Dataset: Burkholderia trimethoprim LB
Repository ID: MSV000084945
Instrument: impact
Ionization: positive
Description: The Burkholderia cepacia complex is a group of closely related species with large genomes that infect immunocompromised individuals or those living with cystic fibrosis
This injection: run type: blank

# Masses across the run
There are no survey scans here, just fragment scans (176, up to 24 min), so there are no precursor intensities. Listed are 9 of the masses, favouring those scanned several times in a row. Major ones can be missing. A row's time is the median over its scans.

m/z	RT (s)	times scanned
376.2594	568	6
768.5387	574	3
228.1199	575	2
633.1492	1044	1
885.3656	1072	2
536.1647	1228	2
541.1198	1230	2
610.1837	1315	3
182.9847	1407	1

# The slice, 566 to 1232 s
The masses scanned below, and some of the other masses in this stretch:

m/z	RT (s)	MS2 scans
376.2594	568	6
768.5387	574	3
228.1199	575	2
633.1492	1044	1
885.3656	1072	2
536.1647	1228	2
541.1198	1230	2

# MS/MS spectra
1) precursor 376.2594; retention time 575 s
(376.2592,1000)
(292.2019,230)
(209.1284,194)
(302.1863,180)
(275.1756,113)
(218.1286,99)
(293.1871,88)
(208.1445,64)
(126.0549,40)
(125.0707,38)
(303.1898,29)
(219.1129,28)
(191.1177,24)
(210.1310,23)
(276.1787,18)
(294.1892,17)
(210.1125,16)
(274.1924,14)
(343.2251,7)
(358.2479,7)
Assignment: [M+H]+ of C21H33N3O3, probably CC(C)(C)C(=O)Nc1cc(NC(=O)C(C)(C)C)cc(NC(=O)C(C)(C)C)c1. (p = 0.71). Class: Benzene and substituted derivatives.
Ranked candidates for C21H33N3O3 [M+H]+:
CC(C)(C)C(=O)Nc1cc(NC(=O)C(C)(C)C)cc(NC(=O)C(C)(C)C)c1 (0.71)
something else (0.29)
Annotated peaks:
125.0707: C6H9N2O+
126.0549: C6H8NO2+
191.1177: C11H15N2O+
208.1445: C11H18N3O+
209.1284: C11H17N2O2+
210.1125: C11H16NO3+
218.1286: C12H16N3O+
219.1129: C12H15N2O2+
275.1756: C16H23N2O2+
292.2019: C16H26N3O2+ (C5H8O lost)
302.1863: C17H24N3O2+ (C4H10O lost)
376.2592: C21H34N3O3+ (precursor)

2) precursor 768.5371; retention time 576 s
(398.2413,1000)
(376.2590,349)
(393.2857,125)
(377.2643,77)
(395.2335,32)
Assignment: [2M+NH4]+ of C21H33N3O3; best candidate, uncertain: CC(C)(C)C(=O)Nc1cc(NC(=O)C(C)(C)C)cc(NC(=O)C(C)(C)C)c1. (p = 0.65). Class: Benzene and substituted derivatives. This ion alone may not settle the call.
Annotated peaks:
376.2590: C21H34N3O3+
393.2857: C21H37N4O3+

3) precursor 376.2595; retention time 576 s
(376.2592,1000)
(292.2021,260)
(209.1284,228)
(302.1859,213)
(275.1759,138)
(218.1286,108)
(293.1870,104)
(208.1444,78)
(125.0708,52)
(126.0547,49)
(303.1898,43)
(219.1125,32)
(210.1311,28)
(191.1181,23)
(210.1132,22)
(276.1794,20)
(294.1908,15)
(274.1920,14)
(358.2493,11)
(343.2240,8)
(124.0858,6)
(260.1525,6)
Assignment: [M+H]+ of C21H33N3O3, probably CC(C)(C)C(=O)Nc1cc(NC(=O)C(C)(C)C)cc(NC(=O)C(C)(C)C)c1. (p = 0.71). Class: Benzene and substituted derivatives.
Ranked candidates for C21H33N3O3 [M+H]+:
CC(C)(C)C(=O)Nc1cc(NC(=O)C(C)(C)C)cc(NC(=O)C(C)(C)C)c1 (0.71)
something else (0.29)
Annotated peaks:
125.0708: C6H9N2O+
126.0547: C6H8NO2+
191.1181: C11H15N2O+
208.1444: C11H18N3O+
209.1284: C11H17N2O2+
210.1132: C11H16NO3+
218.1286: C12H16N3O+
219.1125: C12H15N2O2+
274.1920: C16H24N3O+
275.1759: C16H23N2O2+
292.2021: C16H26N3O2+ (C5H8O lost)
302.1859: C17H24N3O2+ (C4H10O lost)
358.2493: C21H32N3O2+ (H2O lost)
376.2592: C21H34N3O3+ (precursor)

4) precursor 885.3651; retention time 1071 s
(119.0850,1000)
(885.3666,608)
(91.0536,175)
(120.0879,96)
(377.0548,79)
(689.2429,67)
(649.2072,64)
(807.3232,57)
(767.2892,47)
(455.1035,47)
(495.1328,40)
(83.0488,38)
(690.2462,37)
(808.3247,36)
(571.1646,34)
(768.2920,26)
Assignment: [M+H]+ of C53H58O8P2; best candidate, uncertain: CC(C)(c1ccccc1)c1ccc(OP2(=O)OCC3(CO2)COP(=O)(Oc2ccc(C(C)(C)c4ccccc4)cc2C(C)(C)c2ccccc2)OC3)c(C(C)(C)c2ccccc2)c1. This scan alone may not settle the call. (p = 0.52).
Ranked candidates for C53H58O8P2 [M+H]+:
CC(C)(c1ccccc1)c1ccc(OP2(=O)OCC3(CO2)COP(=O)(Oc2ccc(C(C)(C)c4ccccc4)cc2C(C)(C)c2ccccc2)OC3)c(C(C)(C)c2ccccc2)c1 (0.52)
something else (0.48)
Annotated peaks:
91.0536: C7H7+
119.0850: C9H11+
807.3232: C47H53O8P2+ (C6H6 lost)
885.3666: C53H59O8P2+ (precursor)

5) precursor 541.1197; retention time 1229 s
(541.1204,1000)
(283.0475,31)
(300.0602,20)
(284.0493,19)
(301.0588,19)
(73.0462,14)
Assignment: Reads as siloxane background ion. This scan alone may not settle the call. (p = 0.93)

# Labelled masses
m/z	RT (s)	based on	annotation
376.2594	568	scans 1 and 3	likely CC(C)(C)C(=O)Nc1cc(NC(=O)C(C)(C)C)cc(NC(=O)C(C)(C)C)c1, C21H33N3O3 [M+H]+, usually a lab contaminant
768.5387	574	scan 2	tentatively CC(C)(C)C(=O)Nc1cc(NC(=O)C(C)(C)C)cc(NC(=O)C(C)(C)C)c1, C21H33N3O3 [2M+NH4]+, usually a lab contaminant
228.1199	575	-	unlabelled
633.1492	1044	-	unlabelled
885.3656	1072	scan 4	tentatively CC(C)(c1ccccc1)c1ccc(OP2(=O)OCC3(CO2)COP(=O)(Oc2ccc(C(C)(C)c4ccccc4)cc2C(C)(C)c2ccccc2)OC3)c(C(C)(C)c2ccccc2)c1, C53H58O8P2 [M+H]+, usually a lab contaminant
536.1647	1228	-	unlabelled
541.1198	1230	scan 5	probably a siloxane background ion